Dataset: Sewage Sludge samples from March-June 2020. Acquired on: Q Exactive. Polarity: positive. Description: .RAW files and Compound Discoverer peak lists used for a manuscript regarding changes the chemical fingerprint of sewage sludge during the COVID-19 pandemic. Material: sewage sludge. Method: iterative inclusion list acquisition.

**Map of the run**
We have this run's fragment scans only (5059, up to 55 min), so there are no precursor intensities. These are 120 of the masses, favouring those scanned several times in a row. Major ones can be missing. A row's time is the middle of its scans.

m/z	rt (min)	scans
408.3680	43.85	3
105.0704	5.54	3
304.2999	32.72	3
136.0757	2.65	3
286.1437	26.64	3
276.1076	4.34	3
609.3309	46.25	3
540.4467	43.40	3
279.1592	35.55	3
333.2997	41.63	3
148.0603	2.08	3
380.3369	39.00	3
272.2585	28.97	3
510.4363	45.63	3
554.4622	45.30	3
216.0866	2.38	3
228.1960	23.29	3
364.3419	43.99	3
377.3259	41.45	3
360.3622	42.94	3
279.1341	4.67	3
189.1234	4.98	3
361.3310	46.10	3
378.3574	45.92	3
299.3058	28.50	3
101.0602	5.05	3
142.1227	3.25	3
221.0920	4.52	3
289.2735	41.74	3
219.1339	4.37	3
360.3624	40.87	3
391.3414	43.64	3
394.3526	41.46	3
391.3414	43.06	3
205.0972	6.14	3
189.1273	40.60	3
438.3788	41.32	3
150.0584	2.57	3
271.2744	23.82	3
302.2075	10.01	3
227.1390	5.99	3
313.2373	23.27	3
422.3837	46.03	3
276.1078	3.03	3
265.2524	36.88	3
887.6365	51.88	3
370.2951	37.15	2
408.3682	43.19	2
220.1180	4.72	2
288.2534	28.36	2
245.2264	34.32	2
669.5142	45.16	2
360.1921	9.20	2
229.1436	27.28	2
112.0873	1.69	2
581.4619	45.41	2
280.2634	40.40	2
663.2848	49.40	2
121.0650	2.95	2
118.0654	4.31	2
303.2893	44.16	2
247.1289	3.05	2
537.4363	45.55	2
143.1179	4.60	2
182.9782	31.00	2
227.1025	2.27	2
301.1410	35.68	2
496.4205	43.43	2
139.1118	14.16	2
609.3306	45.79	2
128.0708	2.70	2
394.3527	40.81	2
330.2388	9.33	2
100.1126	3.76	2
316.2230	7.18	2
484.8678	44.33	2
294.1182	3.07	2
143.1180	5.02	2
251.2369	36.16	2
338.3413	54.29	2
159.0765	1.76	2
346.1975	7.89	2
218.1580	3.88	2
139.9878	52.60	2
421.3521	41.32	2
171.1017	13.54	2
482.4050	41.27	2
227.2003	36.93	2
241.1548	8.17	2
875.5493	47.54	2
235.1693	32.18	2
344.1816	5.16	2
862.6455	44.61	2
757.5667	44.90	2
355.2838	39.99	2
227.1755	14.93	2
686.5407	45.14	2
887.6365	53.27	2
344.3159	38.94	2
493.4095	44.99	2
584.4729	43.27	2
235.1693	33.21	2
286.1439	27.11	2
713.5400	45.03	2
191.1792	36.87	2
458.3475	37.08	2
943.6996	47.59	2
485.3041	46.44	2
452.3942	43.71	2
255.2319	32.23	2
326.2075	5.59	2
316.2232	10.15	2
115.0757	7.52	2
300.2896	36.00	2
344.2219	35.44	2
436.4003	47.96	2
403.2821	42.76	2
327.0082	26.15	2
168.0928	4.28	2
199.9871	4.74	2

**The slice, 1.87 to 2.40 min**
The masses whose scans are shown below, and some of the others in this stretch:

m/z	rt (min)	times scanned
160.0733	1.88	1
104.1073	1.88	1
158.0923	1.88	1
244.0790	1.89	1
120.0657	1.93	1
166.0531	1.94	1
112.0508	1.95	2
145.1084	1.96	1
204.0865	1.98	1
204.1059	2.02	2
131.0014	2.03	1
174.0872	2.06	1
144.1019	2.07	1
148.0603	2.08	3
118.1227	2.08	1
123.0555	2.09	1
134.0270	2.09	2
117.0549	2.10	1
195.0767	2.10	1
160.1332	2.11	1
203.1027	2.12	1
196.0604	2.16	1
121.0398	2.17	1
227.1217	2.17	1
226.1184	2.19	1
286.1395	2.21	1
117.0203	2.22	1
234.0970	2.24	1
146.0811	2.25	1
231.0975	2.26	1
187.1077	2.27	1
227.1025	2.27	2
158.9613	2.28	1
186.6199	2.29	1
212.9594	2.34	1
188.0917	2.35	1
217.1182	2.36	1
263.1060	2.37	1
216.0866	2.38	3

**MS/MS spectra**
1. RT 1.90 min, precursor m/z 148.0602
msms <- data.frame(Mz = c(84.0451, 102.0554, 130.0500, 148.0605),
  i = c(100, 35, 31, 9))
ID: Putatively glutamic acid (C5H9NO4, [M+H]+): NC(CCC(=O)O)C(=O)O. Compound class: Organic acids and derivatives > Carboxylic acids and derivatives.
Peak formulas, by exact mass: m/z 148.0605 C5H10NO4+ (precursor) | m/z 130.0500 C5H8NO3+ (H2O lost) | m/z 102.0554 C4H8NO2+ (CH2O2 lost) | m/z 84.0451 C4H6NO+ (CH2O2 + H2O lost)

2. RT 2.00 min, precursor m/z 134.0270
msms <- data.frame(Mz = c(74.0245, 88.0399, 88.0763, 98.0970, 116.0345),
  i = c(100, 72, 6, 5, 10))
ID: Likely Thiazolidine-4-carboxylic acid, O=C(O)C1CSCN1 (C4H7NO2S, [M+H]+). Likely class: Carboxylic acids and derivatives.
Peak formulas, by exact mass: m/z 88.0399 C3H6NO2+ (CH2S lost) | m/z 74.0245 C2H4NO2+ (C2H4S lost)
Candidates for C4H7NO2S [M+H]+, with the chance of each: Thiazolidine-4-carboxylic acid, O=C(O)C1CSCN1: 0.77 | 2-amino-4-sulfanylidenebutanoic acid, NC(CC=S)C(=O)O: 0.05 | other: 0.18

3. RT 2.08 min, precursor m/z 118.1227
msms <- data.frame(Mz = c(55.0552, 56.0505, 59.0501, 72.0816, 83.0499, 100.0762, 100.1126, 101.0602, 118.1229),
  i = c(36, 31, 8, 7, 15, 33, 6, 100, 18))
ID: Likely formula C6H15NO ([M+H]+, ion C6H16NO+). Much of the strong signal is not assigned to this ion.

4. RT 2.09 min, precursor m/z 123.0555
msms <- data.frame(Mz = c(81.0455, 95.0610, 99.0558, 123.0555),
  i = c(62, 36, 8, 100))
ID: Likely imidazole propionate, O=C(O)CCc1c[nH]cn1 (C6H8N2O2, [M+H-H2O]+). Likely class: Azoles.
Peak formulas, by exact mass: m/z 123.0555 C6H7N2O+ (precursor) | m/z 95.0610 C5H7N2+ (CO lost) | m/z 81.0455 C4H5N2+ (C2H2O lost)
Candidates for C6H8N2O2 [M+H-H2O]+, with the chance of each: imidazole propionate, O=C(O)CCc1c[nH]cn1: 0.81 | other: 0.19

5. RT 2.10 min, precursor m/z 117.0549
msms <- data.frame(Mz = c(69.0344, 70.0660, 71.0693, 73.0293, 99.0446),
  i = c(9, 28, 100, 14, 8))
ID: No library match. No formula scored well. By mass alone: 99.0446 C5H7O2+, 73.0293 C3H5O2+.

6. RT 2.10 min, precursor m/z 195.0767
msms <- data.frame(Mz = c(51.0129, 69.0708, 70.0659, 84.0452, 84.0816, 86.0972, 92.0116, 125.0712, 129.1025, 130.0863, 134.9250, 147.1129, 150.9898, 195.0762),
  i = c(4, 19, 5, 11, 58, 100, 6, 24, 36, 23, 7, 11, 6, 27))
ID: Ion formula probably C9H11N2O3+. Possibly formed in the source. Much of the strong signal is not assigned to this ion.

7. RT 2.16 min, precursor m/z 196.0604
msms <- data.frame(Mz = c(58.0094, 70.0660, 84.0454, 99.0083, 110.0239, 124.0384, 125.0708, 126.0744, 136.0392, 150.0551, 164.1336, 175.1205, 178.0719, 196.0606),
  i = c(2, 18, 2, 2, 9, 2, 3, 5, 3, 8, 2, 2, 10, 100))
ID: Composition C9H10NO4+; not identified further. Possibly formed in the source.

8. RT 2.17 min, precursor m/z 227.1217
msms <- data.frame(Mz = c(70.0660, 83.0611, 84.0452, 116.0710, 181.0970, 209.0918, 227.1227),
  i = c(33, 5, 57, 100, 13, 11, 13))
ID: Likely formula C10H15N3O3 ([M+H]+, ion C10H16N3O3+). Likely class: Carboxylic acids and derivatives. What was isolated is the M+1 isotope of that ion.

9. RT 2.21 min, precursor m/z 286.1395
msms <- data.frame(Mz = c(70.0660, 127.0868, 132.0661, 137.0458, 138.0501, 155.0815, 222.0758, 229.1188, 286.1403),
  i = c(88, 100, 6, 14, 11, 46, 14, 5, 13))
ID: [M+H]+ of C12H19N3O5; probably Glycyl-prolyl-hydroxyproline, NCC(=O)N1CCCC1C(=O)N1CC(O)CC1C(=O)O or a near isomer. Likely class: Carboxylic acids and derivatives.
Peak formulas, by exact mass: m/z 286.1403 C12H20N3O5+ (precursor) | m/z 229.1188 C10H17N2O4+ (C2H3NO lost) | m/z 155.0815 C7H11N2O2+ | m/z 137.0458 C4H9O5+ | m/z 132.0661 C5H10NO3+ | m/z 127.0868 C6H11N2O+ | m/z 70.0660 C4H8N+

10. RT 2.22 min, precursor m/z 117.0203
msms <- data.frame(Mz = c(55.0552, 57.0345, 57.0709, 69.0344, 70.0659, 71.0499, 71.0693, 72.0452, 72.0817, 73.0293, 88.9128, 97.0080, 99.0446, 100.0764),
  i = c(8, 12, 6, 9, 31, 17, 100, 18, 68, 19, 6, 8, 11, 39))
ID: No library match. No formula scored well.

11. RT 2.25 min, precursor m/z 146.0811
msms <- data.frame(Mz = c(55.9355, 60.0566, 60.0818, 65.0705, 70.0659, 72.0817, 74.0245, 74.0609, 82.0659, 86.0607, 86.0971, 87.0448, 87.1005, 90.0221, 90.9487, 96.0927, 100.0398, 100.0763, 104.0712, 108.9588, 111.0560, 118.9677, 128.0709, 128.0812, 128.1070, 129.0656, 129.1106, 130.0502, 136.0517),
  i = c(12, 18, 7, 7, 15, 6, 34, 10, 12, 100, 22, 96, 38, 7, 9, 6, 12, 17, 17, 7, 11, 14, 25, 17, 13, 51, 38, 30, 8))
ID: Likely formula C6H11NO3 ([M+H]+, ion C6H12NO3+). Likely class: Carboxylic acids and derivatives.
Peak formulas, by exact mass: m/z 130.0502 C5H8NO3+ (CH4 lost) | m/z 128.0709 C6H10NO2+ (H2O lost) | m/z 104.0712 C4H10NO2+ (C2H2O lost) | m/z 100.0763 C5H10NO+ (CH2O2 lost) | m/z 100.0398 C4H6NO2+ (C2H6O lost) | m/z 87.0448 C4H7O2+ (C2H5NO lost) | m/z 86.0607 C4H8NO+ (C2H4O2 lost) | m/z 82.0659 C5H8N+ (CH2O2 + H2O lost) | m/z 74.0609 C3H8NO+ (C3H4O2 lost) | m/z 74.0245 C2H4NO2+ (C4H8O lost) | m/z 72.0817 C4H10N+ (C2H2O3 lost) | m/z 70.0659 C4H8N+ (C2H4O3 lost) | m/z 60.0818 C3H10N+ (C3H2O3 lost)
Candidates for C6H11NO3 [M+H]+, with the chance of each: 4-acetamidobutanoate, CC(=O)NCCCC(=O)O: 0.07 | 6-amino-5-oxohexanoic acid, NCC(=O)CCCC(=O)O: 0.06 | 4-(2-oxoethylamino)butanoic acid, O=CCNCCCC(=O)O: 0.03 | Methyl aminolevulinate, COC(=O)CCC(=O)CN: 0.03 | other: 0.81

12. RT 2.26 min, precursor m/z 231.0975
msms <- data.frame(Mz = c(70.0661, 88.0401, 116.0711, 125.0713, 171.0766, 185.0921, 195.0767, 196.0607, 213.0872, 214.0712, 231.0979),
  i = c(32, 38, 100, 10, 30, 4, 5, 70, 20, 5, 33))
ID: [M+H]+ of C9H14N2O5; probably Aspartyl-proline, NC(CC(=O)O)C(=O)N1CCCC1C(=O)O or a near isomer. Likely class: Carboxylic acids and derivatives.
Peak formulas, by exact mass: m/z 231.0979 C9H15N2O5+ (precursor) | m/z 214.0712 C9H12NO5+ (NH3 lost) | m/z 213.0872 C9H13N2O4+ (H2O lost) | m/z 196.0607 C9H10NO4+ (H2O + NH3 lost) | m/z 195.0767 C9H11N2O3+ (2 H2O lost) | m/z 185.0921 C8H13N2O3+ (CH2O2 lost) | m/z 171.0766 C7H11N2O3+ (C2H4O2 lost) | m/z 125.0713 C6H9N2O+ | m/z 116.0711 C5H10NO2+ | m/z 88.0401 C3H6NO2+ | m/z 70.0661 C4H8N+

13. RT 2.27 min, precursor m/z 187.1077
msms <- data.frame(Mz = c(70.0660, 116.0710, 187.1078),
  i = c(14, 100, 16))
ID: [M+H]+ of C8H14N2O3; probably Alanyl-proline, CC(N)C(=O)N1CCCC1C(=O)O or a near isomer. Likely class: Carboxylic acids and derivatives.
Peak formulas, by exact mass: m/z 187.1078 C8H15N2O3+ (precursor) | m/z 116.0710 C5H10NO2+ (C3H5NO lost) | m/z 70.0660 C4H8N+

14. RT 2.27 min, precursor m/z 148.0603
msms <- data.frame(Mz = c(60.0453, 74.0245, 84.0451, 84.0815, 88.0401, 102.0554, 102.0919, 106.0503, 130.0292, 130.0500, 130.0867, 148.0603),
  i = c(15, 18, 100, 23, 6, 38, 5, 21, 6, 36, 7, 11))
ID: C5H9NO4, seen as [M+H]+; assigned to glutamic acid, NC(CCC(=O)O)C(=O)O. Likely class: Carboxylic acids and derivatives.
Peak formulas, by exact mass: m/z 148.0603 C5H10NO4+ (precursor) | m/z 130.0500 C5H8NO3+ (H2O lost) | m/z 106.0503 C3H8NO3+ (C2H2O lost) | m/z 102.0554 C4H8NO2+ (CH2O2 lost) | m/z 88.0401 C3H6NO2+ (C2H4O2 lost) | m/z 84.0451 C4H6NO+ (CH2O2 + H2O lost) | m/z 74.0245 C2H4NO2+ (C3H6O2 lost) | m/z 60.0453 C2H6NO+ (C3H4O3 lost)
Candidates for C5H9NO4 [M+H]+, with the chance of each: glutamic acid, NC(CCC(=O)O)C(=O)O: 0.94 | other: 0.06

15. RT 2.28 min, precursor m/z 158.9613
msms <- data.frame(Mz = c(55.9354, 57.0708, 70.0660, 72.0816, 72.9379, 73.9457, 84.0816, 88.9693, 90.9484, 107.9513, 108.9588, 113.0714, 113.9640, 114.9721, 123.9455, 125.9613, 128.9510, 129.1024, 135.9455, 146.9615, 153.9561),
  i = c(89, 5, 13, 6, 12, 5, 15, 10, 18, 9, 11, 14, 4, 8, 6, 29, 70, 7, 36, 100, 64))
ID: Likely salt cluster ion.

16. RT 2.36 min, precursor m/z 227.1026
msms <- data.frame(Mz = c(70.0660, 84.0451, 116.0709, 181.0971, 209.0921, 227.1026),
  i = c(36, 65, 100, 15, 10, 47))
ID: Level 2: PyroGlu-Pro | C10H14N2O4 | [M+H]+ | O=C1CCC(C(=O)N2CCCC2C(=O)O)N1 A positional isomer or stereoisomer could give the same spectrum. Class: Carboxylic acids and derivatives.
Peak formulas, by exact mass: m/z 227.1026 C10H15N2O4+ (precursor) | m/z 209.0921 C10H13N2O3+ (H2O lost) | m/z 181.0971 C9H13N2O2+ (CH2O2 lost) | m/z 116.0709 C5H10NO2+ | m/z 84.0451 C4H6NO+ (piece *C1CCC(=O)N1) | m/z 70.0660 C4H8N+ pyrrolinium (proline/pyrrolidine immonium)

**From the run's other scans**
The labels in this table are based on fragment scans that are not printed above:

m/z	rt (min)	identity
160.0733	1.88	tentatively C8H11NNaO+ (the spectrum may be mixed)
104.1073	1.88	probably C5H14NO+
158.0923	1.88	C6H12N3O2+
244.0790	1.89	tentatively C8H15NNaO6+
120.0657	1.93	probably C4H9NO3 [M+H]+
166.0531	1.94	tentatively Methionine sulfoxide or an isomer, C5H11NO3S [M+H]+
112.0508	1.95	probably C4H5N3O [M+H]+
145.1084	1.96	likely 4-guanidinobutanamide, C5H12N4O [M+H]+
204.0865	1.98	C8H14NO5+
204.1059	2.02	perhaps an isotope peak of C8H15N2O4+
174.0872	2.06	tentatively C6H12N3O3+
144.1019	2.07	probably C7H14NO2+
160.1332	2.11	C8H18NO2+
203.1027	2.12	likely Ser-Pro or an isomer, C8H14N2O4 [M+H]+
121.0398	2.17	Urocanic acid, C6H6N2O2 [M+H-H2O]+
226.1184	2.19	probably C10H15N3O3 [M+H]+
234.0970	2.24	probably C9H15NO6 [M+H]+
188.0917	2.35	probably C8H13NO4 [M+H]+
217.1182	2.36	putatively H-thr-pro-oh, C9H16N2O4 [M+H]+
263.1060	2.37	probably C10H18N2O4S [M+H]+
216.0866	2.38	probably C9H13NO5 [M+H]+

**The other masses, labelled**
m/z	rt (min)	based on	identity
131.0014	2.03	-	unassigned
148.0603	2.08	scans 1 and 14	putatively glutamic acid, C5H9NO4 [M+H]+
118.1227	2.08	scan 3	probably C6H15NO [M+H]+ (the spectrum may be mixed)
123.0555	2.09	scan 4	likely imidazole propionate, C6H8N2O2 [M+H-H2O]+
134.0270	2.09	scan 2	likely Thiazolidine-4-carboxylic acid, C4H7NO2S [M+H]+
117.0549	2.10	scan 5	unassigned
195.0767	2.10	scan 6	tentatively C9H11N2O3+ (the spectrum may be mixed)
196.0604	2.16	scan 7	probably C9H10NO4+
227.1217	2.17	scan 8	perhaps an isotope peak of C10H16N3O3+
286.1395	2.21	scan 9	likely Glycyl-prolyl-hydroxyproline or an isomer, C12H19N3O5 [M+H]+
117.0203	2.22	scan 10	unassigned
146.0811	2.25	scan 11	probably C6H11NO3 [M+H]+
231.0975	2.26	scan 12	likely Aspartyl-proline or an isomer, C9H14N2O5 [M+H]+
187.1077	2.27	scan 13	likely Alanyl-proline or an isomer, C8H14N2O3 [M+H]+
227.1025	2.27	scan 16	putatively PyroGlu-Pro, C10H14N2O4 [M+H]+
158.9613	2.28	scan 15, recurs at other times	probably a salt cluster ion (perhaps background, or a peak's tail)
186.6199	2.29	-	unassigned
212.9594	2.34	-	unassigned